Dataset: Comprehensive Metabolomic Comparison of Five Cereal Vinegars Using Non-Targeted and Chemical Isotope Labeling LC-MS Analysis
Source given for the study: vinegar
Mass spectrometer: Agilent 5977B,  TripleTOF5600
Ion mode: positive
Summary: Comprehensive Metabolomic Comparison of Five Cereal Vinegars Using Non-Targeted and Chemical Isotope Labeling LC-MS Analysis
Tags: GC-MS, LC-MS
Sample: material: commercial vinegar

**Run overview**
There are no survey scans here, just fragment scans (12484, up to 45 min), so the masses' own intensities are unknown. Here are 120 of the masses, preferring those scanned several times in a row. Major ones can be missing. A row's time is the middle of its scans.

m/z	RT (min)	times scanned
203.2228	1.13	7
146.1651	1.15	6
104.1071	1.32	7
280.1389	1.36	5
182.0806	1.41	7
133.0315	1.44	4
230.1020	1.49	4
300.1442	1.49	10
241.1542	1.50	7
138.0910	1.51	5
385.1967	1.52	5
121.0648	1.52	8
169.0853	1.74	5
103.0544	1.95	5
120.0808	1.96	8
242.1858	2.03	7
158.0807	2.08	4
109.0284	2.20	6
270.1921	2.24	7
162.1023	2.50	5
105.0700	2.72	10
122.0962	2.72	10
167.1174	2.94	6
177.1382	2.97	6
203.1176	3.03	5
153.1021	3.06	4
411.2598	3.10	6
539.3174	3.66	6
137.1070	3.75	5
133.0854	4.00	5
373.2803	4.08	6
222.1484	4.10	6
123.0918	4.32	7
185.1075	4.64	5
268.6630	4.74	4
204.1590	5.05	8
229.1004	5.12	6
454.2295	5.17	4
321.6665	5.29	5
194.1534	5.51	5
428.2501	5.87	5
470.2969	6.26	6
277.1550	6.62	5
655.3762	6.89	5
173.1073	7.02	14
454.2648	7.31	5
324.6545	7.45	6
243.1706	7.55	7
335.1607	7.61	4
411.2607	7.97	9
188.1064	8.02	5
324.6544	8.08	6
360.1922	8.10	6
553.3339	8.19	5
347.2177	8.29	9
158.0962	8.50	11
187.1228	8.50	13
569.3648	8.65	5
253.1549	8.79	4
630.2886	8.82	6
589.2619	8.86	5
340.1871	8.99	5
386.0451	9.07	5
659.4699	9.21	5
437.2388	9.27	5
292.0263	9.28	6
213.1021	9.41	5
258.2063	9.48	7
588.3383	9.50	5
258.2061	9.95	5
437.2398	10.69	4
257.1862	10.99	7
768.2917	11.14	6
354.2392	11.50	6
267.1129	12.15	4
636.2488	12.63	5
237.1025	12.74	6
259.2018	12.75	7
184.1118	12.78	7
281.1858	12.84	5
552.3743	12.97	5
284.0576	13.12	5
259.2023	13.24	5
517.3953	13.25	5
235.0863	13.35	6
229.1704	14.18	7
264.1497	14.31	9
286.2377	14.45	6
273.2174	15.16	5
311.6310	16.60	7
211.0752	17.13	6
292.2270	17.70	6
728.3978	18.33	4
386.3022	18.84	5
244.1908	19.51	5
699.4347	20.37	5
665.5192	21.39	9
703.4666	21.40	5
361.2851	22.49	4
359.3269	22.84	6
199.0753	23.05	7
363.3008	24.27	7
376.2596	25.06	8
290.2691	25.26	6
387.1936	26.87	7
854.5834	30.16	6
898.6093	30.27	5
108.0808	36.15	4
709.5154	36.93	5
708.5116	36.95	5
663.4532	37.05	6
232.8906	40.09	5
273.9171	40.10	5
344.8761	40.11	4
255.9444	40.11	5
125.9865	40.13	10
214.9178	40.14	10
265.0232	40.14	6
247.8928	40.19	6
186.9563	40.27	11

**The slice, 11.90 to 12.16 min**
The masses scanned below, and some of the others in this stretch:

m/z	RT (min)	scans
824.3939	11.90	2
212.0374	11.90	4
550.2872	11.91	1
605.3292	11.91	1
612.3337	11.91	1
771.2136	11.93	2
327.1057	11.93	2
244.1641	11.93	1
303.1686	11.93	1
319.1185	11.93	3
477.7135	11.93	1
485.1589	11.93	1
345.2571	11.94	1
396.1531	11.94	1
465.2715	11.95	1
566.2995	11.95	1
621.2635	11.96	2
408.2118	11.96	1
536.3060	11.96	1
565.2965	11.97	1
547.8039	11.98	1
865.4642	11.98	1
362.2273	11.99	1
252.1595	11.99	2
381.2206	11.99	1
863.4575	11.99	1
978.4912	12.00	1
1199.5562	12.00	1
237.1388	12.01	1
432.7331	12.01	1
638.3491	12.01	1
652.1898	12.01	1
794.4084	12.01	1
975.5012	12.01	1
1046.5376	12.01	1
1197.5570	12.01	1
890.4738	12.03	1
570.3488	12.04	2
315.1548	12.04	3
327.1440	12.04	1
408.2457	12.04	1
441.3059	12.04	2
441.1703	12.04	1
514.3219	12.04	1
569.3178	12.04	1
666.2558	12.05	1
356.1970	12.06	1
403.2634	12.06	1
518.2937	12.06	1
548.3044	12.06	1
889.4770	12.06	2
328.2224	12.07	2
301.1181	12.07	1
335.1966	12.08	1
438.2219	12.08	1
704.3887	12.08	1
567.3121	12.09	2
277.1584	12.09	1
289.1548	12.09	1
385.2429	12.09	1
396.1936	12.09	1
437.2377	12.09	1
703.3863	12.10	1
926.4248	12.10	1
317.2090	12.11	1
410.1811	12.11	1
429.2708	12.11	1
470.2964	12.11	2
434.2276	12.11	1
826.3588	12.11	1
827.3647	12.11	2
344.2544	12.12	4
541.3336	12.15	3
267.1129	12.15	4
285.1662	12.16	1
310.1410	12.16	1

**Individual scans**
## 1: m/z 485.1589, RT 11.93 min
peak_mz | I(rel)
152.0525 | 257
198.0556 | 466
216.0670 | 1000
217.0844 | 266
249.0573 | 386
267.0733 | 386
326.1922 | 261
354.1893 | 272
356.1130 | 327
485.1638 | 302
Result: Unassigned.

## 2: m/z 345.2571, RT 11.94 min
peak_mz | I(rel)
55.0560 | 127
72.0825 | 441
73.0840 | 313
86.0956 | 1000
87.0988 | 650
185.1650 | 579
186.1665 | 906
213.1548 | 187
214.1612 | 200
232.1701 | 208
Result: Ion formula C17H34N3O4+; adduct and structure open. The selected precursor is its M+1 isotope peak.

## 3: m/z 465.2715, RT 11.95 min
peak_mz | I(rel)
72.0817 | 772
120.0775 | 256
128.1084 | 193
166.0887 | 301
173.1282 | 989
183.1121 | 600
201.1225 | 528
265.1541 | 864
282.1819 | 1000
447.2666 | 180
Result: Ion C23H37N4O6+, likely [M+H]+ of C23H36N4O6; structure open. (p = 0.96). Class: Polypeptides.
Fragment ions:
72.0817 C4H10N+
120.0775 C3H10N3O2+
173.1282 C8H17N2O2+
183.1121 C9H15N2O2+
201.1225 C9H17N2O3+
265.1541 C14H21N2O3+
282.1819 C14H24N3O3+

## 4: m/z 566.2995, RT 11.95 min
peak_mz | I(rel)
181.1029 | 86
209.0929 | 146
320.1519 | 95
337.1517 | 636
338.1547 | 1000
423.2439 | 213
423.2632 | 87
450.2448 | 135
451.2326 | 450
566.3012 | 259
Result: Ion C26H41N6O8+, likely [M+H]+ of C26H40N6O8; structure open. The selected precursor is its M+1 isotope peak. (p = 0.73)

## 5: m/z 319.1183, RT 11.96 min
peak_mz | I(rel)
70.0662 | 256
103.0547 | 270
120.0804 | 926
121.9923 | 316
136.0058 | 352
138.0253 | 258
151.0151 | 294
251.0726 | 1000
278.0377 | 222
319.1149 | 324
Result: Small ions: 120.0804 C8H10N+, 103.0547 C8H7+, 70.0662 C4H8N+. Possible markers: 120.0804 (phenylalanine immonium), 70.0662 (proline immonium).

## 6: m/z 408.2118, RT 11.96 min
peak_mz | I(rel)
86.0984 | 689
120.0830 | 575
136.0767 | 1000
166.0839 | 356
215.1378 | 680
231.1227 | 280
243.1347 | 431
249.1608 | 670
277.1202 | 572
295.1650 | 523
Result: Ion C20H30N3O6+, likely [M+H]+ of C20H29N3O6; structure open. (p = 0.94). Class: Polypeptides.
Ranked candidates for C20H29N3O6 [M+H]+:
8% Glu-Leu-Phe, CC(C)CC(NC(=O)C(N)CCC(=O)O)C(=O)NC(Cc1ccccc1)C(=O)O
3% Glu-Ile-Phe, CCC(C)C(NC(=O)C(N)CCC(=O)O)C(=O)NC(Cc1ccccc1)C(=O)O
89% not listed
Fragment ions:
136.0767 C8H10NO+
215.1378 C10H19N2O3+
231.1227 C11H19O5+
243.1347 C11H19N2O4+
249.1608 C14H21N2O2+
277.1202 C14H17N2O4+
295.1650 C15H23N2O4+

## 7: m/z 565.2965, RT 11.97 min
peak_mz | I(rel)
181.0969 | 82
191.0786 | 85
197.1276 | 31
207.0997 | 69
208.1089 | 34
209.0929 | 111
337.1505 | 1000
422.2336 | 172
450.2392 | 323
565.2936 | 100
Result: Ion C26H41N6O8+, likely [M+H]+ of C26H40N6O8; structure open. (p = 0.81).
Ranked candidates for C26H40N6O8 [M+H]+:
13% CCC(C)C(NC(=O)C(CCC(N)=O)NC(=O)C1CCCN1C(=O)C1CCC(=O)N1)C(=O)N1CCCC1C(=O)O (in silico)
4% CC(C)CC(NC(=O)C(CCC(N)=O)NC(=O)C1CCCN1C(=O)C1CCC(=O)N1)C(=O)N1CCCC1C(=O)O (in silico)
83% not listed
Fragment ions:
181.0969 C9H13N2O2+
207.0997 C8H11N6O+
209.0929 C10H13N2O3+
337.1505 C15H21N4O5+
422.2336 C24H30N4O3+•
565.2936 C26H41N6O8+ (precursor)

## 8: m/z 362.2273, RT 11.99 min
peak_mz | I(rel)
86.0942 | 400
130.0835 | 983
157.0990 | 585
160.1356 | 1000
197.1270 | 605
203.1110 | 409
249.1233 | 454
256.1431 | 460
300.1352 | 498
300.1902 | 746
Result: Not annotated.

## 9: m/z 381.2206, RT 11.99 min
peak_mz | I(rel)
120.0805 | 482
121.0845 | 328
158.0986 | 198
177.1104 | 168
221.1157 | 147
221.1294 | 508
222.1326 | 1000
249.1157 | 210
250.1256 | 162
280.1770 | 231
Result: Ion C19H30N3O5+, likely [M+H]+ of C19H29N3O5; structure open. The selected precursor is its M+1 isotope peak. (p = 0.84)

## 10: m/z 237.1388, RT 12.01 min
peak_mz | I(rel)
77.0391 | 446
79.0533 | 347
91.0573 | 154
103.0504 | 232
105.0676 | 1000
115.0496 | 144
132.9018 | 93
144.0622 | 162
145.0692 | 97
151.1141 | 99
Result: Small ions: 77.0391 C6H5+.

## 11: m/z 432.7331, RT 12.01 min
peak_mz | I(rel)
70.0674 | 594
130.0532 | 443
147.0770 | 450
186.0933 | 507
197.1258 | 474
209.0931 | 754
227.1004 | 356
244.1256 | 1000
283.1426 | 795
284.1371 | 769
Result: Not annotated.

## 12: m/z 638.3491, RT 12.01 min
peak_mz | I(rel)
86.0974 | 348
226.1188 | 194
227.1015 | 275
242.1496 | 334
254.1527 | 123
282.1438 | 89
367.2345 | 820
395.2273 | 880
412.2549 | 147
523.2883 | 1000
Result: Ion C29H48N7O9+, likely [M+H]+ of C29H47N7O9; structure open. (p = 0.97). Class: Polypeptides.
Fragment ions:
86.0974 C5H12N+
226.1188 C10H16N3O3+
242.1496 C11H20N3O3+
282.1438 C13H20N3O4+

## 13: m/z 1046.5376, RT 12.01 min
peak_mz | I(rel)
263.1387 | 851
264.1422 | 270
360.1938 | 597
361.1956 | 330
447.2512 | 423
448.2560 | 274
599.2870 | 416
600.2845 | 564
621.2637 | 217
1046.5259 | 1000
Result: Tentatively Angiotensin ii, CCC(C)C(NC(=O)C(Cc1ccc(O)cc1)NC(=O)C(NC(=O)C(CCCNC(=N)N)NC(=O)C(N)CC(=O)O)C(C)C)C(=O)NC(Cc1cnc[nH]1)C(=O)N1CCCC1C(=O)NC(Cc1ccccc1)C(=O)O or a related isomer (C50H71N13O12, [M+H]+). (p = 0.56).
Fragment ions:
263.1387 C14H19N2O3+

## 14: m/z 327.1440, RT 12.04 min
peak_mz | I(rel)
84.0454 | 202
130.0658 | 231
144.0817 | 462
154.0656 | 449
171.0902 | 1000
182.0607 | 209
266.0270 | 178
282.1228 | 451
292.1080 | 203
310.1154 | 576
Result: Ion formula probably C17H19N4O3+. (p = 0.63).
Ranked candidates for C17H18N4O3 [M+H]+:
10% NC(=O)CCC1NC(=O)C2Cc3c([nH]c4ccccc34)CN2C1=O
90% not listed
Fragment ions:
84.0454 C4H6NO+
130.0658 C9H8N+
144.0817 C10H10N+
154.0656 C11H8N+
182.0607 C12H8NO+
282.1228 C16H16N3O2+ loss of CH3NO
292.1080 C17H14N3O2+ loss of H2O + NH3

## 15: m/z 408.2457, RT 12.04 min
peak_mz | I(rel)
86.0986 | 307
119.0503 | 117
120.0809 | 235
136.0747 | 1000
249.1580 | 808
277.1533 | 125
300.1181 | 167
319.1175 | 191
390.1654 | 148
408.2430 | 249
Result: Ion formula probably C21H34N3O5+. The call may need more than this one scan. (p = 0.60).
Ranked candidates for C21H33N3O5 [M+H]+:
8% Leu-Leu-Tyr, CC(C)CC(N)C(=O)NC(CC(C)C)C(=O)NC(Cc1ccc(O)cc1)C(=O)O
5% Ile-Leu-Tyr, CCC(C)C(N)C(=O)NC(CC(C)C)C(=O)NC(Cc1ccc(O)cc1)C(=O)O
3% Leu-Ile-Tyr, CCC(C)C(NC(=O)C(N)CC(C)C)C(=O)NC(Cc1ccc(O)cc1)C(=O)O
84% not listed
Fragment ions:
119.0503 C8H7O+
120.0809 C8H10N+
136.0747 C8H10NO+
249.1580 C14H21N2O2+
277.1533 C15H21N2O3+

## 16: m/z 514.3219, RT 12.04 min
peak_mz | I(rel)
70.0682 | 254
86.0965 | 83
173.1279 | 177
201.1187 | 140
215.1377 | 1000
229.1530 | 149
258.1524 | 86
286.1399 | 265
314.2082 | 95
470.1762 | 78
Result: Ion formula probably C24H44N5O7+. (p = 0.58).
Fragment ions:
86.0965 C5H12N+
173.1279 C8H17N2O2+
286.1399 C12H20N3O5+
314.2082 C15H28N3O4+

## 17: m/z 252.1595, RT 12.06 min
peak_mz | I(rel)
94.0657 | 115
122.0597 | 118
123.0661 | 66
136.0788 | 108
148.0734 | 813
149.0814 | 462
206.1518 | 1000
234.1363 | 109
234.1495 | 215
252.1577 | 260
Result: Losses from the precursor: H2O to 234.1495. Small ions: 94.0657 C6H8N+.

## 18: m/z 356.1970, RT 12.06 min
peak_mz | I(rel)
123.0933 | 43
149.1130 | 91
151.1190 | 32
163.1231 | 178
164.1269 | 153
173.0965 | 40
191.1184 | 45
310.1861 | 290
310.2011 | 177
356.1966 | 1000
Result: Small ions: 164.1269 C7H18NO3+.

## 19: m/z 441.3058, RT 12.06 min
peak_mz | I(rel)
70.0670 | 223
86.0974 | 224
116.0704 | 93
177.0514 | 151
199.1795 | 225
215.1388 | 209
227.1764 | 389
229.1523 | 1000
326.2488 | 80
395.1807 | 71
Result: Ion C22H41N4O5+, likely [M+H]+ of C22H40N4O5; structure open.

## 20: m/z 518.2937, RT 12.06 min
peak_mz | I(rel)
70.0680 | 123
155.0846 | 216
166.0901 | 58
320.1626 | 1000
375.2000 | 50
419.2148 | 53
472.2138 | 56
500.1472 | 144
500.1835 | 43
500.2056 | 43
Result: Ion C26H40N5O6+, likely [M+H]+ of C26H39N5O6; structure open. (p = 0.92). Class: Polypeptides.
Ranked candidates for C26H39N5O6 [M+H]+:
17% CC(C)C(N)C(=O)NC(C(=O)N1CCCC1C(=O)NCC(=O)NC(Cc1ccccc1)C(=O)O)C(C)C (in silico)
83% not listed
Fragment ions:
155.0846 C12H11+
375.2000 C19H27N4O4+
419.2148 C22H31N2O6+ loss of C4H9N3

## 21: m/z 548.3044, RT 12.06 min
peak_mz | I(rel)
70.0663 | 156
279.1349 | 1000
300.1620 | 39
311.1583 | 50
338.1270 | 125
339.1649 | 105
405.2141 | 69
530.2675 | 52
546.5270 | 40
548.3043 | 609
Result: Ion C27H42N5O7+, likely [M+H]+ of C27H41N5O7; structure open. A better scan would help confirm this. (p = 0.75).
Fragment ions:
70.0663 C4H8N+
279.1349 C14H19N2O4+
339.1649 C15H23N4O5+
405.2141 C20H29N4O5+
548.3043 C27H42N5O7+ (precursor)

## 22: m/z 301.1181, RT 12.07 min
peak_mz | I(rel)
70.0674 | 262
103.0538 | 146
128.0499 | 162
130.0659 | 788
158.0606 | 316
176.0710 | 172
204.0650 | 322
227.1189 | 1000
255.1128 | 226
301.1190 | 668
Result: Ion C16H17N2O4+, likely [M+H]+ of C16H16N2O4; structure open. (p = 0.95).
Fragment ions:
103.0538 C8H7+
128.0499 C9H6N+
130.0659 C9H8N+
158.0606 C10H8NO+
176.0710 C10H10NO2+
204.0650 C11H10NO3+ loss of C5H7NO
227.1189 C14H15N2O+ loss of C2H2O3
255.1128 C15H15N2O2+ loss of CH2O2
301.1190 C16H17N2O4+ (precursor)

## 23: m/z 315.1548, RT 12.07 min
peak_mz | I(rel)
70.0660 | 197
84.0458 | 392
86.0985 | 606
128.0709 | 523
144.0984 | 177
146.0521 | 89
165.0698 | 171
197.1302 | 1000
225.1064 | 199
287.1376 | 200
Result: Small ions: 70.0660 C4H8N+. Possible markers: 70.0660 (proline immonium).

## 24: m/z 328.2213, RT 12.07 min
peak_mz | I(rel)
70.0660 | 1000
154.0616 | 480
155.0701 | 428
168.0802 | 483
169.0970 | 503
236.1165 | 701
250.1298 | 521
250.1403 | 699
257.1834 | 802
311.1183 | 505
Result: Small ions: 70.0660 C4H8N+. Possible markers: 70.0660 (proline immonium).

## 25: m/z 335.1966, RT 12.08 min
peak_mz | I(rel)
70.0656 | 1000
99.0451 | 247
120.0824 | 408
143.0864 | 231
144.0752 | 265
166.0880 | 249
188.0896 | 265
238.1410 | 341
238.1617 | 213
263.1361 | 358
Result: Ion formula probably C18H27N2O4+.

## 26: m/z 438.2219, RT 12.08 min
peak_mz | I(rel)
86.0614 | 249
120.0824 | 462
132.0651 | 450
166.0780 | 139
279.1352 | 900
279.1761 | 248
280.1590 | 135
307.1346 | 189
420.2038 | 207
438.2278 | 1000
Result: Small ions: 132.0651 C5H10NO3+.

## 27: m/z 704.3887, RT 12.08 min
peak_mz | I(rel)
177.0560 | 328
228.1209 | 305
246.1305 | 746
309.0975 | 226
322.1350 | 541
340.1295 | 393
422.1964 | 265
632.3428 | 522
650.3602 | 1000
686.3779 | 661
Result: Losses from the precursor: H2O to 686.3779, 3 H2O to 650.3602.

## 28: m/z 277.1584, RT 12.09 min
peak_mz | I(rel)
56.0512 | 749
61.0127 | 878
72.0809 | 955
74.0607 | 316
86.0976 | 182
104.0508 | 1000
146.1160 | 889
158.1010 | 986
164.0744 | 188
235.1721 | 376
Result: Small ions: 86.0976 C5H12N+, 74.0607 C3H8NO+, 72.0809 C4H10N+. Possible markers: 86.0976 (leucine or isoleucine immonium).

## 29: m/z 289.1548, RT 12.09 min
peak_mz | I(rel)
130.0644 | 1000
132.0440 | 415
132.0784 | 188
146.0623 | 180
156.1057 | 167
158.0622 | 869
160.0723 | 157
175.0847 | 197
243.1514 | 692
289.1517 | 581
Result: Unknown.

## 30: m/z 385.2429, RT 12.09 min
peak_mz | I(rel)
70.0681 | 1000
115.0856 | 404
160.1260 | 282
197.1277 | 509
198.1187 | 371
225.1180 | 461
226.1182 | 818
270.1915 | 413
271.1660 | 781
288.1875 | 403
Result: Ion formula probably C18H33N4O5+. The call may need more than this one scan.

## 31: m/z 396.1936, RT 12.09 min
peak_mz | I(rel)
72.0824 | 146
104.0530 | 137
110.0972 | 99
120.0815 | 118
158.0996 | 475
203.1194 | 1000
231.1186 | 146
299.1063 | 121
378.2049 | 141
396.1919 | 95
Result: Likely Met-Val-Phe, CSCCC(N)C(=O)NC(C(=O)NC(Cc1ccccc1)C(=O)O)C(C)C or a close isomer (C19H29N3O4S, [M+H]+). (p = 0.71).
Fragment ions:
104.0530 C4H10NS+
110.0972 C7H12N+
120.0815 C8H10N+
158.0996 C8H16NS+
203.1194 C12H15N2O+
299.1063 C13H19N2O4S+ loss of C6H11N
396.1919 C19H30N3O4S+ (precursor)

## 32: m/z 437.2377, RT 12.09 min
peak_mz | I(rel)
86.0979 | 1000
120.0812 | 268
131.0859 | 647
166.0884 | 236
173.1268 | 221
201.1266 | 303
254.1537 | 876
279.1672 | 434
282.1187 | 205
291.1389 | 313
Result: Ion formula probably C21H33N4O6+. A better scan would help confirm this. (p = 0.60).
Fragment ions:
120.0812 C8H10N+
131.0859 C10H11+
201.1266 C14H17O+
254.1537 C17H20NO+
279.1672 C10H23N4O5+

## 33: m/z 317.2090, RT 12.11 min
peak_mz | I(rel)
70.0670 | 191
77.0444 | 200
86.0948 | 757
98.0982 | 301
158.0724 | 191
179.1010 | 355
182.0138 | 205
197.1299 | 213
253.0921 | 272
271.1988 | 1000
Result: Ion formula probably C15H29N2O5+. The call may need more than this one scan.

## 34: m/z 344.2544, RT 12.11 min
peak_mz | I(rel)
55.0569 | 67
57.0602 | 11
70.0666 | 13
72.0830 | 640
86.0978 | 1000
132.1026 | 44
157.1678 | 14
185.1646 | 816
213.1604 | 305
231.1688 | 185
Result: Ion formula probably C17H34N3O4+. The call may need more than this one scan.

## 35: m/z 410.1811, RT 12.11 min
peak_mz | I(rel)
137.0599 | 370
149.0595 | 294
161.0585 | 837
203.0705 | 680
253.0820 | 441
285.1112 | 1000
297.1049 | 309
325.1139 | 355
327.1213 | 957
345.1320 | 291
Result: Ion formula C20H28NO8+; adduct and structure open. (p = 1.00).
Fragment ions:
137.0599 C8H9O2+
149.0595 C9H9O2+
161.0585 C10H9O2+
203.0705 C12H11O3+
285.1112 C17H17O4+
325.1139 C15H19NO7+•
327.1213 C19H19O5+
345.1320 C19H21O6+

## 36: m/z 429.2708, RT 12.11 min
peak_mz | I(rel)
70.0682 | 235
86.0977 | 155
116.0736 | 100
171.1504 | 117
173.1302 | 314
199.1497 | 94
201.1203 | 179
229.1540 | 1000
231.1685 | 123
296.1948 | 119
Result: Ion formula probably C20H37N4O6+. The call may need more than this one scan. (p = 0.66).
Fragment ions:
171.1504 C9H19N2O+
229.1540 C11H21N2O3+

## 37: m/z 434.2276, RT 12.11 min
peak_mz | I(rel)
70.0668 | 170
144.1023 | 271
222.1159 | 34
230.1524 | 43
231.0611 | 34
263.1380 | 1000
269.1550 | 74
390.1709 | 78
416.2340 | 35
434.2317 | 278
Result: Ion C22H32N3O6+, likely [M+H]+ of C22H31N3O6; structure open. (p = 0.95).
Fragment ions:
144.1023 C7H14NO2+
230.1524 C15H20NO+
263.1380 C14H19N2O3+
269.1550 C18H21O2+
434.2317 C22H32N3O6+ (precursor)

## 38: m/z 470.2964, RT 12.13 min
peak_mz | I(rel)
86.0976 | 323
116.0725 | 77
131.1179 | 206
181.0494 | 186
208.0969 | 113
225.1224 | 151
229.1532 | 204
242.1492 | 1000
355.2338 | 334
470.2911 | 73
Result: Ion C22H40N5O6+, likely [M+H]+ of C22H39N5O6; structure open. (p = 0.99).
Ranked candidates for C22H39N5O6 [M+H]+:
6% CC(C)CC(N)C(=O)NC(CCC(N)=O)C(=O)NC(CC(C)C)C(=O)N1CCCC1C(=O)O (in silico)
4% CCC(C)C(NC(=O)C(CCC(N)=O)NC(=O)C(N)CC(C)C)C(=O)N1CCCC1C(=O)O (in silico)
90% not listed
Fragment ions:
86.0976 C5H12N+
131.1179 C6H15N2O+
181.0494 C9H9O4+
208.0969 C11H14NO3+
225.1224 C11H17N2O3+
242.1492 C11H20N3O3+
355.2338 C17H31N4O4+

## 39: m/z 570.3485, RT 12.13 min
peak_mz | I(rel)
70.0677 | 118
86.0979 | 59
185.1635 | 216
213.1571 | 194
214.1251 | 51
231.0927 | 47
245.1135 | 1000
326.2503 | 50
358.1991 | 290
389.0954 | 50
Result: Ion C27H48N5O8+, likely [M+H]+ of C27H47N5O8; structure open. (p = 0.94). Class: Polypeptides.
Fragment ions:
245.1135 C10H17N2O5+
326.2503 C22H32NO+
358.1991 C16H28N3O6+

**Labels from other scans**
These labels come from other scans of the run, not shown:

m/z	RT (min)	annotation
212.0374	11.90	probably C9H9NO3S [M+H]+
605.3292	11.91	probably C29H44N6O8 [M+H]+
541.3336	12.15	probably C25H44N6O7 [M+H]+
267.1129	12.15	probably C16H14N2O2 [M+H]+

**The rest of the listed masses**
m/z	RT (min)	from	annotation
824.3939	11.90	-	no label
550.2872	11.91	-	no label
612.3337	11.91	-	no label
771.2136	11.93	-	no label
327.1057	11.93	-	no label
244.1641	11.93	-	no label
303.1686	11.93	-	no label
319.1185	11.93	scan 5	no label
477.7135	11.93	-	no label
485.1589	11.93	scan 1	no label
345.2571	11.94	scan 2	perhaps an isotope peak of C17H34N3O4+
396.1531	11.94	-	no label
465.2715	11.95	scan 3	probably C23H36N4O6 [M+H]+
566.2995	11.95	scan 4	perhaps an isotope peak of C26H41N6O8+
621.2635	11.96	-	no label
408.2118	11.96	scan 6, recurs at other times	probably C20H29N3O6 [M+H]+ (perhaps background, or a peak's tail)
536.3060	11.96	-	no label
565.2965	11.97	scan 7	probably C26H40N6O8 [M+H]+
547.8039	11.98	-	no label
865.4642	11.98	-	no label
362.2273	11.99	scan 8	no label
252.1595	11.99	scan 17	no label
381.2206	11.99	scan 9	perhaps an isotope peak of C19H30N3O5+
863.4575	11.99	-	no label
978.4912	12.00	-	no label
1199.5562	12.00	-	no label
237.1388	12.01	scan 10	no label
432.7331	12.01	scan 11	no label
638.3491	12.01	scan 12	probably C29H47N7O9 [M+H]+
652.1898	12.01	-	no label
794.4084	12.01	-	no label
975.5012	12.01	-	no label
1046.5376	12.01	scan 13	tentatively Angiotensin ii or an isomer, C50H71N13O12 [M+H]+
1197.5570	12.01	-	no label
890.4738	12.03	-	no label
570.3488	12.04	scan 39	probably C27H47N5O8 [M+H]+
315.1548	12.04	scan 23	no label
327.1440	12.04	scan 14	tentatively C17H19N4O3+
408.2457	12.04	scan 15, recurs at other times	tentatively C21H34N3O5+ (perhaps background, or a peak's tail)
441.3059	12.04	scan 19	probably C22H40N4O5 [M+H]+
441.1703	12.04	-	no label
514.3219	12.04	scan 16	tentatively C24H44N5O7+
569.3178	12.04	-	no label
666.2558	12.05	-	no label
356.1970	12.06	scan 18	no label
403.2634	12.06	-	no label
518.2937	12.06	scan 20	probably C26H39N5O6 [M+H]+
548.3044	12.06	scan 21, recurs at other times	probably C27H41N5O7 [M+H]+ (perhaps background, or a peak's tail)
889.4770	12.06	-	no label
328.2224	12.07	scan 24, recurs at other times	no label (perhaps background, or a peak's tail)
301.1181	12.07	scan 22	probably C16H16N2O4 [M+H]+
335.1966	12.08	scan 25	tentatively C18H27N2O4+
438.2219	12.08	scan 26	no label
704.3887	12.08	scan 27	no label
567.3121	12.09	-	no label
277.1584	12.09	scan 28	no label
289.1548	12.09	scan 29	no label
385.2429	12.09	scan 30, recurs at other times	tentatively C18H33N4O5+ (perhaps background, or a peak's tail)
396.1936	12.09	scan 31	likely Met-Val-Phe or an isomer, C19H29N3O4S [M+H]+
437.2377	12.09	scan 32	tentatively C21H33N4O6+
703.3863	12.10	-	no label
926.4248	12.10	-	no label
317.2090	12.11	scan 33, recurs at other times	tentatively C15H29N2O5+ (perhaps background, or a peak's tail)
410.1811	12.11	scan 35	C20H28NO8+
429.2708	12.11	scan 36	tentatively C20H37N4O6+
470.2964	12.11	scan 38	probably C22H39N5O6 [M+H]+
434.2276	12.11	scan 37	probably C22H31N3O6 [M+H]+
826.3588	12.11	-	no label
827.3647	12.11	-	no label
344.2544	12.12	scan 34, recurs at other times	tentatively C17H34N3O4+ (perhaps background, or a peak's tail)
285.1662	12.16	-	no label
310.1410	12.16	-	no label